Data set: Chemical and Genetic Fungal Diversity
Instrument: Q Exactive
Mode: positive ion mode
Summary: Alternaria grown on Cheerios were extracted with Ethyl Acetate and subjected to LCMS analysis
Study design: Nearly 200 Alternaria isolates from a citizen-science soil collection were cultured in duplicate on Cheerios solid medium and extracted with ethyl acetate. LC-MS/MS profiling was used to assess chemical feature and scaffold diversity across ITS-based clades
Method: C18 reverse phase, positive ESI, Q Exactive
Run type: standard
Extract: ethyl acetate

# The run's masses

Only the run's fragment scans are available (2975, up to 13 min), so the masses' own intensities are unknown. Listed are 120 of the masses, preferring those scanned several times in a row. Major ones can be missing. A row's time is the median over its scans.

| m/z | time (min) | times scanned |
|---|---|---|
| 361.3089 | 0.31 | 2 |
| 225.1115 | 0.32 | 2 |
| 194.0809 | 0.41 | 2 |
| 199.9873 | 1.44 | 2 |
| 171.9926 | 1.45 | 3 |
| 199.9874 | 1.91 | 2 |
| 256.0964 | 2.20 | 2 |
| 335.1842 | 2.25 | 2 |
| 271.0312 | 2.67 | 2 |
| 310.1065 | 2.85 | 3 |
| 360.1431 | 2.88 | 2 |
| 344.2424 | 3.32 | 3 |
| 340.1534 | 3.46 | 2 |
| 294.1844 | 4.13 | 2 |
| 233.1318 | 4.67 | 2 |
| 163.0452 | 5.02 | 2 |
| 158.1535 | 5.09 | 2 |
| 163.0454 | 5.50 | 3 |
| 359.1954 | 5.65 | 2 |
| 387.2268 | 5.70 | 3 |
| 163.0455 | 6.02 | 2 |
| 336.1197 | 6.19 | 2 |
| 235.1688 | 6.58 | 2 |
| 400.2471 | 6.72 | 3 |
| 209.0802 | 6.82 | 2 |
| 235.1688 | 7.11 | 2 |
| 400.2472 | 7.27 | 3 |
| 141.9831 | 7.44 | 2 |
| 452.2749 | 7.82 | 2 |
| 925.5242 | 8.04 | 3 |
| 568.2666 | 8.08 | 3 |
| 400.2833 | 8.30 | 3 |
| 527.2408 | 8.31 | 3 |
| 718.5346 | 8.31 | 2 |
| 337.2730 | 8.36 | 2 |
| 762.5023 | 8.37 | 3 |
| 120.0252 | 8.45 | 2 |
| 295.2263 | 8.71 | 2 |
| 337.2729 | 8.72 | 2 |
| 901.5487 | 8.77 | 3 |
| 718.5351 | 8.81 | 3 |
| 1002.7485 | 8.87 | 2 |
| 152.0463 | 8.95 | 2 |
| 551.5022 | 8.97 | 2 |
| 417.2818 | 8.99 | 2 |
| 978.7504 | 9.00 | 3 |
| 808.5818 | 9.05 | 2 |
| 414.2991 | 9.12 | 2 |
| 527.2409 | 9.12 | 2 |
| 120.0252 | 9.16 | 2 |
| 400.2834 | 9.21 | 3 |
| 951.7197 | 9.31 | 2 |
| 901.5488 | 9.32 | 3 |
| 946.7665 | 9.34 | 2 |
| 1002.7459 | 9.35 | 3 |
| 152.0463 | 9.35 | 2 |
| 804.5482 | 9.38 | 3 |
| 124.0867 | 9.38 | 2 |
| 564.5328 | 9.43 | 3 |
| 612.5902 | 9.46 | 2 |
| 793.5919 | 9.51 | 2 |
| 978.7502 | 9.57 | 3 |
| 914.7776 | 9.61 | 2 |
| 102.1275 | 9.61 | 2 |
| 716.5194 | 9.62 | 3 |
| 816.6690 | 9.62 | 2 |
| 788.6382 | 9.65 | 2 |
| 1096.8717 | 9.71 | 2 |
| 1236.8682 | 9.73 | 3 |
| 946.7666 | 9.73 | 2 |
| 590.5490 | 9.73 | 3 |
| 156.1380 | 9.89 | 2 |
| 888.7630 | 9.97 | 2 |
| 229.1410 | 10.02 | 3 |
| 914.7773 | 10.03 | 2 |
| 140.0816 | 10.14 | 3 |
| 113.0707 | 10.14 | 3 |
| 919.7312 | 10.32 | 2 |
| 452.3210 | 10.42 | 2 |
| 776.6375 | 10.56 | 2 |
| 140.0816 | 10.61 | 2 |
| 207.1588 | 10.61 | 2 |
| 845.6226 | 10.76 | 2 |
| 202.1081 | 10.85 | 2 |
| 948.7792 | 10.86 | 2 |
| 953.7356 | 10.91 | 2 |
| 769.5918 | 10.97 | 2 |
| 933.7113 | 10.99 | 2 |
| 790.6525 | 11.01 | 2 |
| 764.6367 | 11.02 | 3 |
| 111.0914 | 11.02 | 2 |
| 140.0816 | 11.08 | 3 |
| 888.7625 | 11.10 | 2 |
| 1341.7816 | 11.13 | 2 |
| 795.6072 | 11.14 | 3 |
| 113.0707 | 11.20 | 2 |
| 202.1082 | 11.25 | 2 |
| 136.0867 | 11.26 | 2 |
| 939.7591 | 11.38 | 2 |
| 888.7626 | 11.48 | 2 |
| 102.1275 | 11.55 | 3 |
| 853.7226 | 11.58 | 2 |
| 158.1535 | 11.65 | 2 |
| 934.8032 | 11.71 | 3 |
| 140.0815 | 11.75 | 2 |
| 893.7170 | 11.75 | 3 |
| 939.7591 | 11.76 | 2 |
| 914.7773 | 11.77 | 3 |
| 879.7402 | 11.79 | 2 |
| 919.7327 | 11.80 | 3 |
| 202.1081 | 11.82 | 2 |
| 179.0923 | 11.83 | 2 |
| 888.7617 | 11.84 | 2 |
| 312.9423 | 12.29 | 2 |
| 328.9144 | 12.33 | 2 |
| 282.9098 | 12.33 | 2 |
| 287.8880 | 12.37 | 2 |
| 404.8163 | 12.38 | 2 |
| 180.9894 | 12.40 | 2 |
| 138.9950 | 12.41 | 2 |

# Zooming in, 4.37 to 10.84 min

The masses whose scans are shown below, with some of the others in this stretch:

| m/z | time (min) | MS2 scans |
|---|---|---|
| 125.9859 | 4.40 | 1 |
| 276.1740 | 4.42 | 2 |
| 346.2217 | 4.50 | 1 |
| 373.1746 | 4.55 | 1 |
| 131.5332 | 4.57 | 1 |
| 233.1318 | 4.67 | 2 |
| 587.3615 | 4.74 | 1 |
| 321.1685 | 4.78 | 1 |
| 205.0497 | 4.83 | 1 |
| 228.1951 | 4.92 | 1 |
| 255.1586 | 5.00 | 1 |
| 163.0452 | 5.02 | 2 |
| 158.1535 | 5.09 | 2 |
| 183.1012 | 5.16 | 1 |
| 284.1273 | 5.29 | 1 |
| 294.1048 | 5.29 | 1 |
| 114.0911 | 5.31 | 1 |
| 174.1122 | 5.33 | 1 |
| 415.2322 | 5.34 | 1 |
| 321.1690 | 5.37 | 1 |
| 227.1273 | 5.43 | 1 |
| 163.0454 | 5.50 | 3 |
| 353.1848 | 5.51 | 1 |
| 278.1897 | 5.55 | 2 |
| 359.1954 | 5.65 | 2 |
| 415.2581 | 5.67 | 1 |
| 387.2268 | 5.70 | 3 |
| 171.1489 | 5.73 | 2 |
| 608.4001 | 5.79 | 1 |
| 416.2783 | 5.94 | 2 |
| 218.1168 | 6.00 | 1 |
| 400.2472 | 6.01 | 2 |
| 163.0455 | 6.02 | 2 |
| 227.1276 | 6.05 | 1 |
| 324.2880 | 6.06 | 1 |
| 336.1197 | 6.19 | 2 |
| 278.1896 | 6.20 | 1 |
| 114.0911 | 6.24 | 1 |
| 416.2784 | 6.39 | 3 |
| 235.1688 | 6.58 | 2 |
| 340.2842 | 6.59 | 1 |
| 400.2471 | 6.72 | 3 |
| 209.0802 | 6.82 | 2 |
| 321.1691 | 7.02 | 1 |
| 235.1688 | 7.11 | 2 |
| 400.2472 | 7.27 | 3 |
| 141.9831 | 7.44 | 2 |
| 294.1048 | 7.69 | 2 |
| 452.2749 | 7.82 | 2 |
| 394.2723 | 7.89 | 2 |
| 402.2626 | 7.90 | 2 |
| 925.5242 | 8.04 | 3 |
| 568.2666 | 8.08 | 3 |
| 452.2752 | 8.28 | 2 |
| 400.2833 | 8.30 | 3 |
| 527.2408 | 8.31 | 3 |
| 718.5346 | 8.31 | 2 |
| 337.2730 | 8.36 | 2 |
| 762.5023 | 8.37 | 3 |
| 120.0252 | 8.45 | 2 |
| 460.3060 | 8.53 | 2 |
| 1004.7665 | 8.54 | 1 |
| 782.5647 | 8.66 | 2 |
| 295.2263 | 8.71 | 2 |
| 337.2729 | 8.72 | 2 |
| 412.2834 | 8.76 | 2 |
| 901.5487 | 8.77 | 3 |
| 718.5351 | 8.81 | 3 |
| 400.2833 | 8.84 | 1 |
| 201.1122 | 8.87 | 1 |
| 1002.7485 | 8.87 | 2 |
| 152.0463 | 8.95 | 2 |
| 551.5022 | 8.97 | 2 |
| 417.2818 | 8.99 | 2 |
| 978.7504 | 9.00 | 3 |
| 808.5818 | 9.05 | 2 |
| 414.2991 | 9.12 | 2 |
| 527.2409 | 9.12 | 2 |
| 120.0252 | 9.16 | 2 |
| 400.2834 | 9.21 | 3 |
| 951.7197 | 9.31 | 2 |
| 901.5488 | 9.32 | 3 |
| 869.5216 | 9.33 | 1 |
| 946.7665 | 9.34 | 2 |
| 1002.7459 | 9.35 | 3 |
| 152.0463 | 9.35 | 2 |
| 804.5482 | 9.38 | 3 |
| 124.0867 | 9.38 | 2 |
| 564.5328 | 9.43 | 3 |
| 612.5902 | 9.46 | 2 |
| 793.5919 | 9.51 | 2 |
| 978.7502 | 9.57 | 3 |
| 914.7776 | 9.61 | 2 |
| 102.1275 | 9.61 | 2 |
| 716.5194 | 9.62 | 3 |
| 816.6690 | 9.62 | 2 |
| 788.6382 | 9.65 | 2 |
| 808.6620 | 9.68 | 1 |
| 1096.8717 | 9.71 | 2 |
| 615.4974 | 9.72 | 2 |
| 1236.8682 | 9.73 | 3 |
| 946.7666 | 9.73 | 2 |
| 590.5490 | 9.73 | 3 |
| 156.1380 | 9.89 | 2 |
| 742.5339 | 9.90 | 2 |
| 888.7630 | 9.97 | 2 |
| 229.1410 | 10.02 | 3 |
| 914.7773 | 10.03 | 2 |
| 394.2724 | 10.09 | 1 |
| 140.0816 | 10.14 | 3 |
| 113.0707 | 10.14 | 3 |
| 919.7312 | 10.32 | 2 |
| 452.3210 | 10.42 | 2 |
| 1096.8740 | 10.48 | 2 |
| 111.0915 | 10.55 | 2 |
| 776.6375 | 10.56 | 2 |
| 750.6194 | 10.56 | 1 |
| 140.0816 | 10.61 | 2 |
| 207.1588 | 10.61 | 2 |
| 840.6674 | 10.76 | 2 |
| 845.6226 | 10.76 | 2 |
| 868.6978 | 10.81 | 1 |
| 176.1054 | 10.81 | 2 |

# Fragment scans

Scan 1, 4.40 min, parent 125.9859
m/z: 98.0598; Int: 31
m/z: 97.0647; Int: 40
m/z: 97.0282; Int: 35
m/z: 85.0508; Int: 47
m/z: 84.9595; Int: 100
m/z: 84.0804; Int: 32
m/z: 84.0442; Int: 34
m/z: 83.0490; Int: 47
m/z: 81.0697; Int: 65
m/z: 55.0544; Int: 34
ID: No annotation.

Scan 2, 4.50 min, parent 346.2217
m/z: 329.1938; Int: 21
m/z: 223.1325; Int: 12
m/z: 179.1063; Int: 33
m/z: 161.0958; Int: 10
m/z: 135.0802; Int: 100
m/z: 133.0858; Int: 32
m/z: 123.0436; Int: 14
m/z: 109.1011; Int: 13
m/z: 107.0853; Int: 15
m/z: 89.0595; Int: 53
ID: [M+NH4]+ of C17H28O6; a weak lead is Cc1ccc(OCCOCCOCCOCCOCCO)cc1 or something close to it. (p = 0.51).
Possible structures for C17H28O6 [M+NH4]+ (probability):
  Cc1ccc(OCCOCCOCCOCCOCCO)cc1, p=0.33
  Cc1cccc(OCCOCCOCCOCCOCCO)c1 (in silico), p=0.04
  Cc1ccccc1OCCOCCOCCOCCOCCO (in silico), p=0.03
  none of these, p=0.60
Peak formulas, by exact mass:
  329.1938 = C17H29O6+ (NH3 lost)
  179.1063 = C11H15O2+
  161.0958 = C11H13O+
  135.0802 = C9H11O+
  133.0858 = C6H13O3+
  123.0436 = C7H7O2+
  109.1011 = C8H13+
  107.0853 = C8H11+
  89.0595 = C4H9O2+

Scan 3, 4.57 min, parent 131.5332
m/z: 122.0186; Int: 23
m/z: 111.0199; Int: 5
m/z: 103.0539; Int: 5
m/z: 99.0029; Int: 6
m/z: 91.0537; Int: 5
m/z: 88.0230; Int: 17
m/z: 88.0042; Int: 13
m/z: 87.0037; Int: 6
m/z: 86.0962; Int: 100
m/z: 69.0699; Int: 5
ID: Not annotated.

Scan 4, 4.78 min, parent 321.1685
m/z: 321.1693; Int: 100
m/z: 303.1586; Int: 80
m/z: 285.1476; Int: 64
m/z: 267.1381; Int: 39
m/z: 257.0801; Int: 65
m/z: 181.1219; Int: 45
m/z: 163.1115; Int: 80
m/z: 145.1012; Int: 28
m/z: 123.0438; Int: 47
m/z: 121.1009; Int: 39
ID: C18H25O5+; most likely C18H24O5 as [M+H]+. No structure assigned. (p = 0.93).
Possible structures for C18H24O5 [M+H]+ (probability):
  CC12CCC3C(CCC4(O)C(O)C(=O)C=CC34O)C1CCC2=O, p=0.04
  Tricycloalternarene L, CC(CCC(=O)O)C1=CCC2(C)OC3=C(CC12)C(=O)CCC3O, p=0.03
  Tricycloalternarene a, CC(CCC(=O)O)C1=CCC2(C)OC3=C(CC12)C(=O)C(O)CC3, p=0.03
  none of these, p=0.90
Peak formulas, by exact mass:
  321.1693 = C18H25O5+ precursor
  303.1586 = C18H23O4+ (H2O lost)
  285.1476 = C18H21O3+ (2 H2O lost)
  267.1381 = C18H19O2+ (3 H2O lost)
  181.1219 = C11H17O2+ (C7H8O3 lost)
  163.1115 = C11H15O+ (C7H10O4 lost)
  145.1012 = C11H13+ (C7H12O5 lost)
  123.0438 = C7H7O2+ (C11H18O3 lost)
  121.1009 = C9H13+

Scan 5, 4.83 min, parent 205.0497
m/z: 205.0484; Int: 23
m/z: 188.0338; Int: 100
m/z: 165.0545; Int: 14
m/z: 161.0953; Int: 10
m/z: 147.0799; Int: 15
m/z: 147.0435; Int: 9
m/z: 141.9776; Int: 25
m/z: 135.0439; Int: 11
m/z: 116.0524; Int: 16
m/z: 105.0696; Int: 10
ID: Reads as calcium adduct ion (CaC5H13N2O4+). (p = 0.51)

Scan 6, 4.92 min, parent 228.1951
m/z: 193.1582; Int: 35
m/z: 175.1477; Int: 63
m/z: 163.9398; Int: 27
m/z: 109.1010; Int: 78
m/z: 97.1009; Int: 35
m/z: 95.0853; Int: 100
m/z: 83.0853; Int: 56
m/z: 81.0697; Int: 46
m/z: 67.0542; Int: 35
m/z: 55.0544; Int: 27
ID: The ion is C13H26NO2+. (p = 1.00).
Peak formulas, by exact mass:
  193.1582 = C13H21O+ (H2O + NH3 lost)
  175.1477 = C13H19+ (2 H2O + NH3 lost)
  109.1010 = C8H13+ (C5H13NO2 lost)
  97.1009 = C7H13+ (C6H13NO2 lost)
  95.0853 = C7H11+ (C6H15NO2 lost)
  83.0853 = C6H11+ (C7H15NO2 lost)
  81.0697 = C6H9+ (C7H17NO2 lost)
  67.0542 = C5H7+ (C8H19NO2 lost)
  55.0544 = C4H7+ (C9H19NO2 lost)

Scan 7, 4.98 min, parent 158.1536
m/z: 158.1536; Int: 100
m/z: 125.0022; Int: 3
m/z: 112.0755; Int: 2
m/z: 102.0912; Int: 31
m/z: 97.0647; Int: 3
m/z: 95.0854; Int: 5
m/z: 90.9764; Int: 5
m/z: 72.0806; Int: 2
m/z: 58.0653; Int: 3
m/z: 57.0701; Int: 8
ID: C9H20NO+; most likely C9H19NO as [M+H]+. No structure assigned. (p = 0.93).
Peak formulas, by exact mass:
  158.1536 = C9H20NO+ precursor
  102.0912 = C5H12NO+ (C4H8 lost)
  95.0854 = C7H11+
  72.0806 = C4H10N+ (C5H10O lost)
  58.0653 = C3H8N+ (C6H12O lost)
  57.0701 = C4H9+ (C5H11NO lost)

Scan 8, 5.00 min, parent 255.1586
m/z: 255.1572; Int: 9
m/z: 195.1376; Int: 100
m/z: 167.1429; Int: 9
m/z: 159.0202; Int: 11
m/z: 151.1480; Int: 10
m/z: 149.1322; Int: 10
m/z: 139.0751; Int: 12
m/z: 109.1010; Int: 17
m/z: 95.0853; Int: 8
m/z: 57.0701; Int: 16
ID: The ion is C14H23O4+. (p = 0.99).
Peak formulas, by exact mass:
  255.1572 = C14H23O4+ precursor
  195.1376 = C12H19O2+ (C2H4O2 lost)
  167.1429 = C11H19O+ (C3H4O3 lost)
  151.1480 = C11H19+ (C3H4O4 lost)
  149.1322 = C11H17+ (C3H6O4 lost)
  139.0751 = C8H11O2+ (C6H12O2 lost)
  109.1010 = C8H13+ (C6H10O4 lost)
  95.0853 = C7H11+ (C7H12O4 lost)
  57.0701 = C4H9+ (C10H14O4 lost)

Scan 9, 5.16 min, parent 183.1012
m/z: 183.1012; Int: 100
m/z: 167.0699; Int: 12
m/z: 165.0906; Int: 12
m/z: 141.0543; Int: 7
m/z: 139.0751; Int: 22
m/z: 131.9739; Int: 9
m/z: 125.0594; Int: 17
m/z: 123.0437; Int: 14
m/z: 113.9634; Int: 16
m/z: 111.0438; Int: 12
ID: The ion is C10H15O3+. May be an in-source fragment. (p = 0.93).
Peak formulas, by exact mass:
  183.1012 = C10H15O3+ precursor
  167.0699 = C9H11O3+ (CH4 lost)
  165.0906 = C10H13O2+ (H2O lost)
  141.0543 = C7H9O3+ (C3H6 lost)
  139.0751 = C8H11O2+ (C2H4O lost)
  125.0594 = C7H9O2+ (C3H6O lost)
  123.0437 = C7H7O2+ (C3H8O lost)
  111.0438 = C6H7O2+ (C4H8O lost)

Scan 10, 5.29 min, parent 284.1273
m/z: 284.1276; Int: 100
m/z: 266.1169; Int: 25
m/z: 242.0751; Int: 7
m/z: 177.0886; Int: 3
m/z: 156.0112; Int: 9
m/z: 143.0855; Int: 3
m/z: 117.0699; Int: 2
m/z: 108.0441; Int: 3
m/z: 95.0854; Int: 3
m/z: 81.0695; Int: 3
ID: C17H18NO3+; most likely C17H17NO3 as [M+H]+. No structure assigned. (p = 0.83).
Possible structures for C17H17NO3 [M+H]+ (probability):
  Coumarin 334, CC(=O)c1cc2cc3c4c(c2oc1=O)CCCN4CCC3, p=0.44
  Azanthromicin A, Cc1cc2c(c(C)n1)C(=O)c1c(ccc(C)c1O)C2(C)O, p=0.03
  none of these, p=0.53
Peak formulas, by exact mass:
  284.1276 = C17H18NO3+ precursor
  266.1169 = C17H16NO2+ (H2O lost)
  143.0855 = C11H11+ (C6H7NO3 lost)
  117.0699 = C9H9+ (C8H9NO3 lost)
  108.0441 = C6H6NO+ (C11H12O2 lost)
  95.0854 = C7H11+ (C10H7NO3 lost)
  81.0695 = C6H9+

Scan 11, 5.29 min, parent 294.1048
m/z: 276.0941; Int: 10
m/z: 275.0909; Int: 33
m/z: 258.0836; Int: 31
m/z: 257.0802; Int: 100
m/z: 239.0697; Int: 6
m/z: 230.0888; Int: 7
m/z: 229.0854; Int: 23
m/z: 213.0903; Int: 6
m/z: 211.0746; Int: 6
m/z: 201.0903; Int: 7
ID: [M+H]+ of C15H16O6; a weak lead is Altenuene, COc1cc(O)c2c(c1)C1=CC(O)C(O)CC1(C)OC2=O or something close to it. What was isolated is the M+1 isotope of that ion. (p = 0.55)

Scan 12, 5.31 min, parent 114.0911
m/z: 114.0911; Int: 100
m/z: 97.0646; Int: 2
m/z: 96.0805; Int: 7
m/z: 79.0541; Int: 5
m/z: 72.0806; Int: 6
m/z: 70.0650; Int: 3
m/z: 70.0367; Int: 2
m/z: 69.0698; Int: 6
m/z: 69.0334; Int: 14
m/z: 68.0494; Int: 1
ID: The ion is C6H12NO+. (p = 1.00).
Peak formulas, by exact mass:
  114.0911 = C6H12NO+ precursor
  97.0646 = C6H9O+ (NH3 lost)
  96.0805 = C6H10N+ (H2O lost)
  79.0541 = C6H7+ (H2O + NH3 lost)
  72.0806 = C4H10N+ (C2H2O lost)
  70.0650 = C4H8N+ (C2H4O lost)
  69.0698 = C5H9+ (CH3NO lost)
  69.0334 = C4H5O+ (C2H7N lost)
  68.0494 = C4H6N+ (C2H6O lost)

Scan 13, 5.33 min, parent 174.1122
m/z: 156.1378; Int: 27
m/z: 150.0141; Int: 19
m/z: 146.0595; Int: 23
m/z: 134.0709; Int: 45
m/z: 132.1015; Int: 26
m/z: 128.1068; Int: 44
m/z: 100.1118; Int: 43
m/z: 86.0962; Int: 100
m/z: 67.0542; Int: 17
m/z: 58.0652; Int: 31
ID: C8H16NO3+; most likely C8H15NO3 as [M+H]+. No structure assigned. (p = 0.98).
Possible structures for C8H15NO3 [M+H]+ (probability):
  N-acetyl-l-leucine, CC(=O)NC(CC(C)C)C(=O)O, p=0.18
  N-Acetyl-allo-isoleucine, CCC(C)C(NC(C)=O)C(=O)O, p=0.04
  none of these, p=0.78
Peak formulas, by exact mass:
  132.1015 = C6H14NO2+ (C2H2O lost)
  128.1068 = C7H14NO+ (CH2O2 lost)
  100.1118 = C6H14N+ (C2H2O3 lost)
  86.0962 = C5H12N+ (C3H4O3 lost)
  67.0542 = C5H7+ (C3H9NO3 lost)
  58.0652 = C3H8N+ (C5H8O3 lost)

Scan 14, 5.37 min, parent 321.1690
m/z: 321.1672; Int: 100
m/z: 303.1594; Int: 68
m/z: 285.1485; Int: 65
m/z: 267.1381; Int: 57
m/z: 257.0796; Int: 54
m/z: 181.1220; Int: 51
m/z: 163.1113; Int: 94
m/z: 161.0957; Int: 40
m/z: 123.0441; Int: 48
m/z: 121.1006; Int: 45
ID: C18H25O5+; most likely C18H24O5 as [M+H]+. No structure assigned. (p = 0.93).
Possible structures for C18H24O5 [M+H]+ (probability):
  CC12CCC3C(CCC4(O)C(O)C(=O)C=CC34O)C1CCC2=O, p=0.04
  Tricycloalternarene L, CC(CCC(=O)O)C1=CCC2(C)OC3=C(CC12)C(=O)CCC3O, p=0.03
  Tricycloalternarene a, CC(CCC(=O)O)C1=CCC2(C)OC3=C(CC12)C(=O)C(O)CC3, p=0.03
  none of these, p=0.90
Peak formulas, by exact mass:
  321.1672 = C18H25O5+ precursor
  303.1594 = C18H23O4+ (H2O lost)
  285.1485 = C18H21O3+ (2 H2O lost)
  267.1381 = C18H19O2+ (3 H2O lost)
  181.1220 = C11H17O2+ (C7H8O3 lost)
  163.1113 = C11H15O+ (C7H10O4 lost)
  161.0957 = C11H13O+ (C7H12O4 lost)
  123.0441 = C7H7O2+ (C11H18O3 lost)
  121.1006 = C9H13+

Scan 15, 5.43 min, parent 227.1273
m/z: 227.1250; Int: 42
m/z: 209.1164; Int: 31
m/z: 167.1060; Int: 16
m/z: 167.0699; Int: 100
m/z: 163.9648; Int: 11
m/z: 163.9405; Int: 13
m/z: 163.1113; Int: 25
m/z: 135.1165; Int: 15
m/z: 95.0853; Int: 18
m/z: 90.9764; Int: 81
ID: C12H19O4+; most likely C12H18O4 as [M+H]+. No structure assigned. (p = 0.92).
Peak formulas, by exact mass:
  227.1250 = C12H19O4+ precursor
  209.1164 = C12H17O3+ (H2O lost)
  167.1060 = C10H15O2+ (C2H4O2 lost)
  167.0699 = C9H11O3+ (C3H8O lost)
  163.1113 = C11H15O+ (CH2O2 + H2O lost)
  135.1165 = C10H15+ (C2H4O4 lost)
  95.0853 = C7H11+ (C5H8O4 lost)

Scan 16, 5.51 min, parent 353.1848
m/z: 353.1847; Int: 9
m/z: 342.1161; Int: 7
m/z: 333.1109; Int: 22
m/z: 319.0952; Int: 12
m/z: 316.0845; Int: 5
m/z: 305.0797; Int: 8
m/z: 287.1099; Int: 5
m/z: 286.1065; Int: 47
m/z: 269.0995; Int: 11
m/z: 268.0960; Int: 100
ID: Likely O=C(c1cc2cc3c4c(c2oc1=O)CCCN4CCC3)N1CCCCC1 (C21H24N2O3, [M+H]+). (p = 0.72).
Possible structures for C21H24N2O3 [M+H]+ (probability):
  O=C(c1cc2cc3c4c(c2oc1=O)CCCN4CCC3)N1CCCCC1, p=0.72
  none of these, p=0.28
Peak formulas, by exact mass:
  353.1847 = C21H25N2O3+ precursor
  268.0960 = C16H14NO3+ (*C(=O)c1cc2cc3c4c(c2oc1=O)CCCN4CCC3)

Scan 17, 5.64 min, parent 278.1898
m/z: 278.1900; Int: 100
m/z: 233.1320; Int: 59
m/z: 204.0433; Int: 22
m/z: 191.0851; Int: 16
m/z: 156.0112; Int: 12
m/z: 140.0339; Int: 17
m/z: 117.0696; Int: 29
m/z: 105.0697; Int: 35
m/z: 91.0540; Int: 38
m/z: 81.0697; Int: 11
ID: The ion is C20H24N+. (p = 1.00). Class: Dibenzocycloheptenes.
Peak formulas, by exact mass:
  278.1900 = C20H24N+ precursor
  233.1320 = C18H17+ (C2H7N lost)
  191.0851 = C15H11+ (C5H13N lost)
  117.0696 = C9H9+ (C11H15N lost)
  105.0697 = C8H9+ (C12H15N lost)
  91.0540 = C7H7+ (C13H17N lost)
  81.0697 = C6H9+ (C14H15N lost)

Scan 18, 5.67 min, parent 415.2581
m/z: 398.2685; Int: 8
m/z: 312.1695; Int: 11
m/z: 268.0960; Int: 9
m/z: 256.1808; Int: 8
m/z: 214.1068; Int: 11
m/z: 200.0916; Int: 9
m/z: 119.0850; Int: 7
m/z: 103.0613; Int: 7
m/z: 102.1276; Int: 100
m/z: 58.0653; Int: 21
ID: Best ion formula, uncertain: C24H35N2O4+. Another ion of the same compound would help confirm this. (p = 0.57).
Peak formulas, by exact mass:
  214.1068 = C10H16NO4+
  200.0916 = C9H14NO4+
  119.0850 = C9H11+
  102.1276 = C6H16N+
  58.0653 = C3H8N+

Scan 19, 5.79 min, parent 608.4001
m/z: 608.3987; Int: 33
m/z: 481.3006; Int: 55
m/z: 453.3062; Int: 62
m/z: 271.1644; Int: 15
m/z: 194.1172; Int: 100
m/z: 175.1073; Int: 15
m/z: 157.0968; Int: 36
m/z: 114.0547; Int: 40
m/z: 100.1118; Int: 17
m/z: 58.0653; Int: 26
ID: C31H54N5O7+; most likely C31H53N5O7 as [M+H]+. No structure assigned. (p = 1.00). Class: Peptidomimetics.
Possible structures for C31H53N5O7 [M+H]+ (probability):
  CCC(C)C1NC(=O)C2CCCN2C(=O)C(C(C)CC)OC(=O)CCNC(=O)C(C)N(C)C(=O)C(C(C)CC)N(C)C1=O, p=0.07
  CCC(C)C1N=C(O)C2CCCN2C(=O)C(CC(C)C)OC(=O)CCN=C(O)C(C)N(C)C(=O)C(C(C)CC)N(C)C1=O, p=0.06
  none of these, p=0.87
Peak formulas, by exact mass:
  608.3987 = C31H54N5O7+ precursor
  481.3006 = C24H41N4O6+ (C7H13NO lost)
  453.3062 = C23H41N4O5+ (C8H13NO2 lost)
  271.1644 = C13H23N2O4+
  194.1172 = C11H16NO2+
  175.1073 = C7H15N2O3+
  157.0968 = C7H13N2O2+
  114.0547 = C5H8NO2+
  100.1118 = C6H14N+
  58.0653 = C3H8N+

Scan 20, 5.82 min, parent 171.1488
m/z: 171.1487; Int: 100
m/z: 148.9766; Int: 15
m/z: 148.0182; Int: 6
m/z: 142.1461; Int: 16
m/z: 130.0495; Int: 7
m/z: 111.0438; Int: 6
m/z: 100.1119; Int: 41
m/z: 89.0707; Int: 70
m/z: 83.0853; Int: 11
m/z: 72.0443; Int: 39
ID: C9H19N2O+; most likely C9H18N2O as [M+H]+. No structure assigned. (p = 0.98).
Peak formulas, by exact mass:
  171.1487 = C9H19N2O+ precursor
  100.1119 = C6H14N+ (C3H5NO lost)
  89.0707 = C3H9N2O+ (C6H10 lost)
  83.0853 = C6H11+ (C3H8N2O lost)
  72.0443 = C3H6NO+ (C6H13N lost)

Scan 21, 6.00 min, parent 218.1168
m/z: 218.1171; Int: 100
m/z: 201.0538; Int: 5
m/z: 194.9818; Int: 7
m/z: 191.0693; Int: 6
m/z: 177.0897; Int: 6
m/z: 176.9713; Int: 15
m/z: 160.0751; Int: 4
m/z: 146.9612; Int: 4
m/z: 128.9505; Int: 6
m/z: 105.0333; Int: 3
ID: Best ion formula, uncertain: C13H16NO2+. The call may need more than this one scan.

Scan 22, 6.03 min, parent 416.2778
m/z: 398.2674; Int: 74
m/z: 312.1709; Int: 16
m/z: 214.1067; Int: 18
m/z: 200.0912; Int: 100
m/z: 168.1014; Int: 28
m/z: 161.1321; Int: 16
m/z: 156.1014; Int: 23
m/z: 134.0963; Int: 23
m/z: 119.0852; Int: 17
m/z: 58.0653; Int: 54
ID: C25H38NO4+; most likely C25H37NO4 as [M+H]+. No structure assigned. (p = 0.95).
Possible structures for C25H37NO4 [M+H]+ (probability):
  CC1CC(C)C2C(C=CC(C3(C)OC3C)C2C(=O)C2=C(O)C(C(C)C)N(C)C2=O)C1, p=0.30
  none of these, p=0.70
Peak formulas, by exact mass:
  398.2674 = C25H36NO3+ (H2O lost)
  312.1709 = C20H24O3+•
  214.1067 = C10H16NO4+
  200.0912 = C9H14NO4+
  168.1014 = C9H14NO2+
  161.1321 = C12H17+
  156.1014 = C8H14NO2+
  134.0963 = C9H12N+
  119.0852 = C9H11+
  58.0653 = C3H8N+

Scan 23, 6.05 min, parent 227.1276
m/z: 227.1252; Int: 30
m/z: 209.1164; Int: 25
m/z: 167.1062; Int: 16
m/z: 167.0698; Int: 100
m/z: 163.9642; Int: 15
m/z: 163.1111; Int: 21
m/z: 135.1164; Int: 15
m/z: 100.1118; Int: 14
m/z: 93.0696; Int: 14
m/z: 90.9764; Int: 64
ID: C12H19O4+; most likely C12H18O4 as [M+H]+. No structure assigned. (p = 0.93).
Peak formulas, by exact mass:
  227.1252 = C12H19O4+ precursor
  209.1164 = C12H17O3+ (H2O lost)
  167.1062 = C10H15O2+ (C2H4O2 lost)
  167.0698 = C9H11O3+ (C3H8O lost)
  163.1111 = C11H15O+ (CH2O2 + H2O lost)
  135.1164 = C10H15+ (C2H4O4 lost)
  93.0696 = C7H9+ (C5H10O4 lost)

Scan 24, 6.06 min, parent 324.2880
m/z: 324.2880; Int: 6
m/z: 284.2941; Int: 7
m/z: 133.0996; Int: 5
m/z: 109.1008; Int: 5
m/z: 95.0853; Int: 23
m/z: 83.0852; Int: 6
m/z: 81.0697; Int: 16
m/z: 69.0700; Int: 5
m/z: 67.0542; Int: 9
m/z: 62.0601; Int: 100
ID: Lipid NAE 18:2 (C20H37NO2, [M+H]+); chains and positions are not fixed. (p = 0.96).
Peak formulas, by exact mass:
  324.2880 = C20H38NO2+ precursor
  109.1008 = C8H13+
  95.0853 = C7H11+
  83.0852 = C6H11+
  81.0697 = C6H9+
  69.0700 = C5H9+
  67.0542 = C5H7+
  62.0601 = C2H8NO+

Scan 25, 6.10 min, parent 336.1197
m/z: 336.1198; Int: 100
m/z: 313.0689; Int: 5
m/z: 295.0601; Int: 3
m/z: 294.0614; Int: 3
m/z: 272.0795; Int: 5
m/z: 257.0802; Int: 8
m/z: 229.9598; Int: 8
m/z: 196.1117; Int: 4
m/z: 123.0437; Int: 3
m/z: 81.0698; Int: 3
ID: Best ion formula, uncertain: C18H19NNaO4+. (p = 0.51).
Peak formulas, by exact mass:
  336.1198 = C18H19NNaO4+ precursor
  257.0802 = C15H13O4+ (C3H6NNa lost)
  196.1117 = C14H14N+ (C4H5NaO4 lost)
  123.0437 = C7H7O2+
  81.0698 = C6H9+

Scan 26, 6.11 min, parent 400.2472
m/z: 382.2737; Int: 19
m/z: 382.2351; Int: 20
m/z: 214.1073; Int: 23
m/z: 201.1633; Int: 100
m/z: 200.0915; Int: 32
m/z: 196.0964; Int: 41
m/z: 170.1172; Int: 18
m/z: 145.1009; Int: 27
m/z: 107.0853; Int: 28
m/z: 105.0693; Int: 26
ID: C24H34NO4+; most likely C24H33NO4 as [M+H]+. No structure assigned. (p = 0.96).
Possible structures for C24H33NO4 [M+H]+ (probability):
  CC=CC=CC1C=CC2CC(C)CCC2C1(C)C(=O)C1C(=O)NC(C(C)O)C1=O, p=0.17
  CC=CC=CC1C=CC2CC(C)CCC2C1(C)C(=O)C1=C(O)C(CO)N(C)C1=O (in silico), p=0.07
  none of these, p=0.76
Peak formulas, by exact mass:
  214.1073 = C10H16NO4+ (C14H18 lost)
  201.1633 = C15H21+ (C9H13NO4 lost)
  200.0915 = C9H14NO4+
  196.0964 = C10H14NO3+
  170.1172 = C9H16NO2+
  145.1009 = C11H13+
  107.0853 = C8H11+
  105.0693 = C8H9+

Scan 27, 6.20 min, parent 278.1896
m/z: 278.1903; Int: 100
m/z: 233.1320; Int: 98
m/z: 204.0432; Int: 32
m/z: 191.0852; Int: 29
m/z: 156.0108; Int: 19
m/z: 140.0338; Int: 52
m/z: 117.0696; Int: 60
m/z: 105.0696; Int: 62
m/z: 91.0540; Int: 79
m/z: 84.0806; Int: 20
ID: The ion is C20H24N+. (p = 1.00). Class: Dibenzocycloheptenes.
Peak formulas, by exact mass:
  278.1903 = C20H24N+ precursor
  233.1320 = C18H17+ (C2H7N lost)
  191.0852 = C15H11+ (C5H13N lost)
  117.0696 = C9H9+ (C11H15N lost)
  105.0696 = C8H9+ (C12H15N lost)
  91.0540 = C7H7+ (C13H17N lost)
  84.0806 = C5H10N+ (C15H14 lost)

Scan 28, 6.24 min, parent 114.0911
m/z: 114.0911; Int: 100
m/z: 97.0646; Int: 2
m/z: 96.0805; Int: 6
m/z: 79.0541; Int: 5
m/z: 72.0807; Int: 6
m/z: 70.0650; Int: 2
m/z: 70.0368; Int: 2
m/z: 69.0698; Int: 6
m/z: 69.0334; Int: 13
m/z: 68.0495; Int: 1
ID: The ion is C6H12NO+. (p = 1.00).
Peak formulas, by exact mass:
  114.0911 = C6H12NO+ precursor
  97.0646 = C6H9O+ (NH3 lost)
  96.0805 = C6H10N+ (H2O lost)
  79.0541 = C6H7+ (H2O + NH3 lost)
  72.0807 = C4H10N+ (C2H2O lost)
  70.0650 = C4H8N+ (C2H4O lost)
  69.0698 = C5H9+ (CH3NO lost)
  69.0334 = C4H5O+ (C2H7N lost)
  68.0495 = C4H6N+ (C2H6O lost)

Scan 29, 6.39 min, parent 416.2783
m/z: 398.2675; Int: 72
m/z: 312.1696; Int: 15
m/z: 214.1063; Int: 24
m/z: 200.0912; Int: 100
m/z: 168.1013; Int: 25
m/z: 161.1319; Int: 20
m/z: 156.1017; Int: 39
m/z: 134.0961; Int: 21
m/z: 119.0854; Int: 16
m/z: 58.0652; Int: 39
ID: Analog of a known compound (CCC(C)c1c(O)c(C(=O)C2C3C(C)CC(C)CC3C=CC2C2(C)OC2C)c(O)n1C); mass difference -14.0157, -CH2. 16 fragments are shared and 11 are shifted. Formula C25H37NO4, [M+H]+. The scaffold is a hypothesis.
Peak formulas, by exact mass:
  398.2675 = C25H36NO3+ (H2O lost)
  214.1063 = C10H16NO4+
  200.0912 = C9H14NO4+
  168.1013 = C9H14NO2+
  161.1319 = C12H17+
  156.1017 = C8H14NO2+
  119.0854 = C9H11+

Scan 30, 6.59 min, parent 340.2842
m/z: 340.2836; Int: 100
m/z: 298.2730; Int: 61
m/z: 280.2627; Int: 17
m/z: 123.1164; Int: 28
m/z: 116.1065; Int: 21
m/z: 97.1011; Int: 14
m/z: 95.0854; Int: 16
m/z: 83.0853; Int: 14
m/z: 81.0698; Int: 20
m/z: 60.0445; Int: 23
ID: The ion is C20H38NO3+. (p = 0.98).
Peak formulas, by exact mass:
  340.2836 = C20H38NO3+ precursor
  298.2730 = C18H36NO2+ (C2H2O lost)
  280.2627 = C18H34NO+ (C2H4O2 lost)
  123.1164 = C9H15+
  116.1065 = C6H14NO+
  97.1011 = C7H13+
  95.0854 = C7H11+
  83.0853 = C6H11+
  81.0698 = C6H9+
  60.0445 = C2H6NO+

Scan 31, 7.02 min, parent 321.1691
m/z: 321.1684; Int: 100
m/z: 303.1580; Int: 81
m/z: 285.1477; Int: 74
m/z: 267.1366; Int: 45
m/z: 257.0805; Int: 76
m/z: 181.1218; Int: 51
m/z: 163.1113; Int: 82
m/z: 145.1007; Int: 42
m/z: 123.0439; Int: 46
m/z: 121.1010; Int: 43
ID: C18H25O5+; most likely C18H24O5 as [M+H]+. No structure assigned. (p = 0.86).
Peak formulas, by exact mass:
  321.1684 = C18H25O5+ precursor
  303.1580 = C18H23O4+ (H2O lost)
  285.1477 = C18H21O3+ (2 H2O lost)
  267.1366 = C18H19O2+ (3 H2O lost)
  181.1218 = C11H17O2+ (C7H8O3 lost)
  163.1113 = C11H15O+ (C7H10O4 lost)
  145.1007 = C11H13+ (C7H12O5 lost)
  123.0439 = C7H7O2+ (C11H18O3 lost)
  121.1010 = C9H13+

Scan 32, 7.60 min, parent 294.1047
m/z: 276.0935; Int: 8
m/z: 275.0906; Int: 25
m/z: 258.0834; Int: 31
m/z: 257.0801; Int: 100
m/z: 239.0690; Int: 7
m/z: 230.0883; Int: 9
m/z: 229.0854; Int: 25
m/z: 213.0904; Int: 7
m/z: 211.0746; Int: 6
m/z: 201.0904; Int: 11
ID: [M+H]+ of C15H16O6; a weak lead is Altenuene, COc1cc(O)c2c(c1)C1=CC(O)C(O)CC1(C)OC2=O or something close to it. What was isolated is the M+1 isotope of that ion. (p = 0.52)

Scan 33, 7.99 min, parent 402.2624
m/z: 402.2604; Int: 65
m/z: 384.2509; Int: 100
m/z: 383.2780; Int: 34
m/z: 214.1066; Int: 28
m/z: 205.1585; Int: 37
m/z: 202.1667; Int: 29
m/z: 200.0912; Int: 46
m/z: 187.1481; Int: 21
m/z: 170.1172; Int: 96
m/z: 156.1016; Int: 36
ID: Neutral losses: H2O to 384.2509. Fragments with one fitting formula: 170.1172 C9H16NO2+, 156.1016 C8H14NO2+.

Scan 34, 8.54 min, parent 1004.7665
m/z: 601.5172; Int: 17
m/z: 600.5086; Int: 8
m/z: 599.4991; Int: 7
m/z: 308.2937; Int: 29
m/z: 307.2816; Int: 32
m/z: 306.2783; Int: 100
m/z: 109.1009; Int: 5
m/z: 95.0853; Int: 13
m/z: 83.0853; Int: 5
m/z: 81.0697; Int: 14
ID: C59H107NO9P+; most likely C59H106NO9P as [M+H]+. No structure assigned. (p = 0.90). Class: Glycerophospholipids.
Peak formulas, by exact mass:
  601.5172 = C39H69O4+
  600.5086 = C35H71NO4P+
  308.2937 = C20H38NO+
  306.2783 = C20H36NO+
  109.1009 = C8H13+
  95.0853 = C7H11+
  83.0853 = C6H11+
  81.0697 = C6H9+

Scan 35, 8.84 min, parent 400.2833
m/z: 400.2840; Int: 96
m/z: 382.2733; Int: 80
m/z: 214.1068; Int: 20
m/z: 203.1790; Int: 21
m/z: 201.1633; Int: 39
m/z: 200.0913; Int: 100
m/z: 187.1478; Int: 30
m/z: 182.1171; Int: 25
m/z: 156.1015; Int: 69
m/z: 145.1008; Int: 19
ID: C25H38NO3+; most likely C25H37NO3 as [M+H]+. No structure assigned. (p = 0.92).
Possible structures for C25H37NO3 [M+H]+ (probability):
  CC=C(C)C1C(C)=CC2CCCC(C)C2C1C(=O)C1=C(O)C(C(C)C)N(C)C1=O, p=0.42
  CC=C(C)C1C(C)=CC2CCCC(C)C2C1C(O)=C1C(=O)NC(C(C)CC)C1=O (in silico), p=0.04
  none of these, p=0.54
Peak formulas, by exact mass:
  400.2840 = C25H38NO3+ precursor
  382.2733 = C25H36NO2+ (H2O lost)
  203.1790 = C15H23+ (C10H15NO3 lost)
  201.1633 = C15H21+ (C10H17NO3 lost)
  187.1478 = C14H19+
  182.1171 = C10H16NO2+
  156.1015 = C8H14NO2+
  145.1008 = C11H13+

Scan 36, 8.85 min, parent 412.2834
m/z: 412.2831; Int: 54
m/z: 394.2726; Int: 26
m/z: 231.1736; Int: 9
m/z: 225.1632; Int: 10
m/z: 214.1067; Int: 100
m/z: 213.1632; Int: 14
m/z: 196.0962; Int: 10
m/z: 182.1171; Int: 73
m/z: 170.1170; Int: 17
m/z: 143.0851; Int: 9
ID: The ion is C26H38NO3+. (p = 0.99). Class: Prenol lipids.
Peak formulas, by exact mass:
  412.2831 = C26H38NO3+ precursor
  394.2726 = C26H36NO2+ (H2O lost)
  231.1736 = C16H23O+ (C10H15NO2 lost)
  225.1632 = C17H21+ (C9H17NO3 lost)
  213.1632 = C16H21+ (C10H17NO3 lost)
  196.0962 = C10H14NO3+
  182.1171 = C10H16NO2+
  170.1170 = C9H16NO2+
  143.0851 = C11H11+

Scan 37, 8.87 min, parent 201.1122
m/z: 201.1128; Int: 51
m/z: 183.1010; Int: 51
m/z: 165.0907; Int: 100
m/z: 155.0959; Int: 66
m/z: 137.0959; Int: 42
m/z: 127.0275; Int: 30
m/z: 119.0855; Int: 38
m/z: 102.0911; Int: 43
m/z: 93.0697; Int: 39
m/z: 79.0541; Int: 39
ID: C10H17O4+; most likely C10H16O4 as [M+H]+. No structure assigned. (p = 0.79).
Peak formulas, by exact mass:
  201.1128 = C10H17O4+ precursor
  183.1010 = C10H15O3+ (H2O lost)
  165.0907 = C10H13O2+ (2 H2O lost)
  137.0959 = C9H13O+ (CH2O2 + H2O lost)
  119.0855 = C9H11+
  93.0697 = C7H9+ (C3H8O4 lost)
  79.0541 = C6H7+ (C4H10O4 lost)

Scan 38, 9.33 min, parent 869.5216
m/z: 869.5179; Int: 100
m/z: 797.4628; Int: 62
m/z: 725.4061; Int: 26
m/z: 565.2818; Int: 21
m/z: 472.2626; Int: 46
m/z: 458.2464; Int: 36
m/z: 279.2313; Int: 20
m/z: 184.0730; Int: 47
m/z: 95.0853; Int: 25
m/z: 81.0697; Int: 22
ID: Fragments with one fitting formula: 95.0853 C7H11+, 81.0697 C6H9+.

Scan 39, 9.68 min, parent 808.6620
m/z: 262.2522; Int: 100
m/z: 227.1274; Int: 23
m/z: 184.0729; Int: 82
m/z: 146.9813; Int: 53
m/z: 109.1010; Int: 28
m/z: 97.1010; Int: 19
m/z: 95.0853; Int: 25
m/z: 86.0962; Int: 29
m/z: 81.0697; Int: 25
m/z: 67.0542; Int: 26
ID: Fragments with one fitting formula: 109.1010 C8H13+, 97.1010 C7H13+, 95.0853 C7H11+, 86.0962 C5H12N+, 81.0697 C6H9+, 67.0542 C5H7+.

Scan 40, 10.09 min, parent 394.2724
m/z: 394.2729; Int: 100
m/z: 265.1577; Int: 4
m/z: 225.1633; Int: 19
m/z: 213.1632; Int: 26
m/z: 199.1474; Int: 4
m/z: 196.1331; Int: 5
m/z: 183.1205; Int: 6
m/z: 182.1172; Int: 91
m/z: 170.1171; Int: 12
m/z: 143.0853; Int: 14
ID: Best ion formula, uncertain: C26H36NO2+. (p = 0.64).
Peak formulas, by exact mass:
  394.2729 = C26H36NO2+ precursor
  225.1633 = C17H21+ (C9H15NO2 lost)
  213.1632 = C16H21+ (C10H15NO2 lost)
  199.1474 = C15H19+ (C11H17NO2 lost)
  196.1331 = C11H18NO2+ (C15H18 lost)
  182.1172 = C10H16NO2+
  170.1171 = C9H16NO2+
  143.0853 = C11H11+

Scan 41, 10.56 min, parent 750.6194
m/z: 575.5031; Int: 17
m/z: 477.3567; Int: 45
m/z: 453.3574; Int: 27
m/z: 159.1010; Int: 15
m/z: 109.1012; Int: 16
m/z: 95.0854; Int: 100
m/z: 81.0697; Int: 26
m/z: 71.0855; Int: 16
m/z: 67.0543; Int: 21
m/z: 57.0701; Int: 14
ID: Best ion formula, uncertain: C45H84NO7+.
Peak formulas, by exact mass:
  575.5031 = C37H67O4+ (C8H17NO3 lost)
  477.3567 = C29H49O5+
  453.3574 = C27H49O5+
  159.1010 = C8H15O3+
  109.1012 = C8H13+
  95.0854 = C7H11+
  81.0697 = C6H9+
  71.0855 = C5H11+
  67.0543 = C5H7+
  57.0701 = C4H9+

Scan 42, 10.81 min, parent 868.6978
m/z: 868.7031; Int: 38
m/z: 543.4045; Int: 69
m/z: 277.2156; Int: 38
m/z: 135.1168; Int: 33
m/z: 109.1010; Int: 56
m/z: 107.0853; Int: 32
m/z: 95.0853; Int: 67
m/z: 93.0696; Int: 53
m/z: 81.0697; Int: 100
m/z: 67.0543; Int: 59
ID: Fragments with one fitting formula: 135.1168 C10H15+, 109.1010 C8H13+, 107.0853 C8H11+, 95.0853 C7H11+, 93.0696 C7H9+, 81.0697 C6H9+, 67.0543 C5H7+.

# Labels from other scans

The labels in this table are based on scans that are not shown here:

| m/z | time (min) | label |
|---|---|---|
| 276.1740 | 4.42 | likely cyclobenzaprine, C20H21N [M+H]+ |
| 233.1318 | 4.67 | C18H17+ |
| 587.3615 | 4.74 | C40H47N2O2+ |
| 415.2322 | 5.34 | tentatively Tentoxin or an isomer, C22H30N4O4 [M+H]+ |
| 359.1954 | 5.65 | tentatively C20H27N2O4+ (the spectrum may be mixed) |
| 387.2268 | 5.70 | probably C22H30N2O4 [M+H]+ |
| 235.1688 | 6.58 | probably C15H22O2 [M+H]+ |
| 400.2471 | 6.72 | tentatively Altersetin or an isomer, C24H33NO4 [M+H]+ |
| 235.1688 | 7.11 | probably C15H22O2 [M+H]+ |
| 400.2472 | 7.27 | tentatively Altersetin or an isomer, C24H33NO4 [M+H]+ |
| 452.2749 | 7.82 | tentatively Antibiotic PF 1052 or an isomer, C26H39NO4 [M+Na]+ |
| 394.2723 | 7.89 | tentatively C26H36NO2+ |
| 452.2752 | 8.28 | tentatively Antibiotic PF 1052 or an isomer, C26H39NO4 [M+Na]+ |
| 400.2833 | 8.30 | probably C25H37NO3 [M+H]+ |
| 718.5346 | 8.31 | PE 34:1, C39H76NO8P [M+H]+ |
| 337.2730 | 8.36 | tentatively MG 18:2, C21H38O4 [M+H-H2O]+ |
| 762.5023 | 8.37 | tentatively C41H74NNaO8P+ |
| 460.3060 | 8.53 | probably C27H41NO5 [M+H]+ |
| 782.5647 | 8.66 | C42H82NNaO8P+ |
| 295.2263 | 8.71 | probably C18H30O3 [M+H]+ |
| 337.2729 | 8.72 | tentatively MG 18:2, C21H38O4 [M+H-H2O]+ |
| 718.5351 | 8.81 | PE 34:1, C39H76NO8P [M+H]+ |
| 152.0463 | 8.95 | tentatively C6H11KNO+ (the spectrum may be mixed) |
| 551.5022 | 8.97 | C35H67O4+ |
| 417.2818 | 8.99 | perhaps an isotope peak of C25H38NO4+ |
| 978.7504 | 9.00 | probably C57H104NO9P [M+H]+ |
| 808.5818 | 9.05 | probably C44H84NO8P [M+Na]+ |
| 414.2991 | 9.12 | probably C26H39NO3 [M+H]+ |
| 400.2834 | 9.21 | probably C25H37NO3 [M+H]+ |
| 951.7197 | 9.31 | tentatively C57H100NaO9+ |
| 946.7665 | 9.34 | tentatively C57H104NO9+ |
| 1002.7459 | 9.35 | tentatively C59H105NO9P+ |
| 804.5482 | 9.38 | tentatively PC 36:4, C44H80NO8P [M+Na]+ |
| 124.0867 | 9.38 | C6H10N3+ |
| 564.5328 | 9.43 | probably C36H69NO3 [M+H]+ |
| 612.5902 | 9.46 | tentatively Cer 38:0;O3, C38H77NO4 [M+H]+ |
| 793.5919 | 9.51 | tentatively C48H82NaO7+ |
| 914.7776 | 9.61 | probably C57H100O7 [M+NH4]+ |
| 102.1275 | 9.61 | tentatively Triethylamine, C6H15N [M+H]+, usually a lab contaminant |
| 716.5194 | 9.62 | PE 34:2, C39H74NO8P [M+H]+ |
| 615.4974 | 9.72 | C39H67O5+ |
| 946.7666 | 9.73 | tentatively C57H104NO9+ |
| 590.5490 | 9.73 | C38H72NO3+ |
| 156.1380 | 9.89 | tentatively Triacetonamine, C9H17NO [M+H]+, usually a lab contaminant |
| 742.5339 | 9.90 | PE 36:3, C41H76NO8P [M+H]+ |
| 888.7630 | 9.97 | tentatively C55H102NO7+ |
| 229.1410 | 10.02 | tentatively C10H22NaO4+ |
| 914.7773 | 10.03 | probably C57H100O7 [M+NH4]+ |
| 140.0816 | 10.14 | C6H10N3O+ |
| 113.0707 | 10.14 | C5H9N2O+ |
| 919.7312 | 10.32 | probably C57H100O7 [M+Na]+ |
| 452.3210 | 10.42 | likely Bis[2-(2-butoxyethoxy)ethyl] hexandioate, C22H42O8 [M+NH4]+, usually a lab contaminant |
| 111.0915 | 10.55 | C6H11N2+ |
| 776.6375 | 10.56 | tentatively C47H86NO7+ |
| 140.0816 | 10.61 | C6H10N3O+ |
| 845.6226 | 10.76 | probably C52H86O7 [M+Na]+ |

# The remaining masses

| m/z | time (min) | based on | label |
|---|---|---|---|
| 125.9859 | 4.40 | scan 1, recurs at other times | unlabelled (perhaps background, or a peak's tail) |
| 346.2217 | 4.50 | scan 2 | tentatively Cc1ccc(OCCOCCOCCOCCOCCO)cc1 or an isomer, C17H28O6 [M+NH4]+, usually a lab contaminant |
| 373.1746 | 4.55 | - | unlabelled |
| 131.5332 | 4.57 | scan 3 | unlabelled |
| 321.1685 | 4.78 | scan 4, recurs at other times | probably C18H24O5 [M+H]+ (perhaps background, or a peak's tail) |
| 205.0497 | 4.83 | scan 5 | probably a calcium adduct ion |
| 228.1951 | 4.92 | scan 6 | C13H26NO2+ |
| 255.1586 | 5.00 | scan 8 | C14H23O4+ |
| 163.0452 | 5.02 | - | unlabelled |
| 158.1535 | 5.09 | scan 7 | probably C9H19NO [M+H]+ |
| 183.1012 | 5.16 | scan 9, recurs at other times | C10H15O3+ (perhaps background, or a peak's tail) |
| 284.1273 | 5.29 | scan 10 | probably C17H17NO3 [M+H]+ |
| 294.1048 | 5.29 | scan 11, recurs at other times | perhaps an isotope peak of C15H17O6+ (perhaps background, or a peak's tail) |
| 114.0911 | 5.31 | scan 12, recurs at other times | C6H12NO+ (perhaps background, or a peak's tail) |
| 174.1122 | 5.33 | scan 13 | probably C8H15NO3 [M+H]+ |
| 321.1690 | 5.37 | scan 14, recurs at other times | probably C18H24O5 [M+H]+ (perhaps background, or a peak's tail) |
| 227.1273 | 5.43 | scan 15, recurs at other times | probably C12H18O4 [M+H]+ (perhaps background, or a peak's tail) |
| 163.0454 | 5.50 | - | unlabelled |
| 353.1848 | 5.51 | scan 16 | likely O=C(c1cc2cc3c4c(c2oc1=O)CCCN4CCC3)N1CCCCC1, C21H24N2O3 [M+H]+ |
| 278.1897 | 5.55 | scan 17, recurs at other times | C20H24N+ (perhaps background, or a peak's tail) |
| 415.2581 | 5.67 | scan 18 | tentatively C24H35N2O4+ |
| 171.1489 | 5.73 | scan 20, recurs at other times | probably C9H18N2O [M+H]+ (perhaps background, or a peak's tail) |
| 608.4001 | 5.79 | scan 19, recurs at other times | probably C31H53N5O7 [M+H]+ (perhaps background, or a peak's tail) |
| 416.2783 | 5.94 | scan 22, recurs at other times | probably C25H37NO4 [M+H]+ (perhaps background, or a peak's tail) |
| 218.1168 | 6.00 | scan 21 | tentatively C13H16NO2+ |
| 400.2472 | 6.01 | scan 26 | probably C24H33NO4 [M+H]+ |
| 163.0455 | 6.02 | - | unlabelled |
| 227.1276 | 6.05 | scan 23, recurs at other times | probably C12H18O4 [M+H]+ (perhaps background, or a peak's tail) |
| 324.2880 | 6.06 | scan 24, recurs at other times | NAE 18:2, C20H37NO2 [M+H]+ (perhaps background, or a peak's tail) |
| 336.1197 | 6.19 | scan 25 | tentatively C18H19NNaO4+ |
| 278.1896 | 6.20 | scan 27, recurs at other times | C20H24N+ (perhaps background, or a peak's tail) |
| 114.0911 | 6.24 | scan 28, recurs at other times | C6H12NO+ (perhaps background, or a peak's tail) |
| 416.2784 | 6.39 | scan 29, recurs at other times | probably C25H37NO4 [M+H]+ (perhaps background, or a peak's tail) |
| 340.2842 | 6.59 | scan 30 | C20H38NO3+ |
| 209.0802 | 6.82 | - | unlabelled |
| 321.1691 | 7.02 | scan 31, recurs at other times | probably C18H24O5 [M+H]+ (perhaps background, or a peak's tail) |
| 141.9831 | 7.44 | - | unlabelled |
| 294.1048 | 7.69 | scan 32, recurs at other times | perhaps an isotope peak of C15H17O6+ (perhaps background, or a peak's tail) |
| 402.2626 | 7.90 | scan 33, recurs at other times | unlabelled (perhaps background, or a peak's tail) |
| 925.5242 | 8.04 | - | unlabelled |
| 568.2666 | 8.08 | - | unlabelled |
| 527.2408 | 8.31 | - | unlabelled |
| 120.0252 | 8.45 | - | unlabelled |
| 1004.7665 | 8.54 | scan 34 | probably C59H106NO9P [M+H]+ |
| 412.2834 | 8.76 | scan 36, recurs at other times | C26H38NO3+ (perhaps background, or a peak's tail) |
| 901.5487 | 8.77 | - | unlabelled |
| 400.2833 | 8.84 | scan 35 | probably C25H37NO3 [M+H]+ |
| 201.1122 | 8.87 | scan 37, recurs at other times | probably C10H16O4 [M+H]+ (perhaps background, or a peak's tail) |
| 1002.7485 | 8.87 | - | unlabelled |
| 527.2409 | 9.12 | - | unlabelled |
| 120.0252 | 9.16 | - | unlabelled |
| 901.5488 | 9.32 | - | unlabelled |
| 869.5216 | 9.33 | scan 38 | unlabelled |
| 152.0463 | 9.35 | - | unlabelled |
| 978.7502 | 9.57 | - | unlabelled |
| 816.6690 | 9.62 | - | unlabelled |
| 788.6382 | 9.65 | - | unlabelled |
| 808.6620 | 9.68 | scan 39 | unlabelled |
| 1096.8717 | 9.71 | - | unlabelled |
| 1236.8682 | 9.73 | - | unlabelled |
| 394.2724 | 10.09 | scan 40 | tentatively C26H36NO2+ |
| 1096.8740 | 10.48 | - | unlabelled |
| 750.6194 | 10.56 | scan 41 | tentatively C45H84NO7+ |
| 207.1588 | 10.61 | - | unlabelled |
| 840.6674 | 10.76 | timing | probably [M+NH4]+ of the molecule that gives 845.6226 (C52H86O7) |
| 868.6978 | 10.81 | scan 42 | unlabelled |
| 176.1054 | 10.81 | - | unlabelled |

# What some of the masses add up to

- At 10.76 min, 2 masses probably come from one molecule, C52H86O7: 845.6226 [M+Na]+ and 840.6674 [M+NH4]+.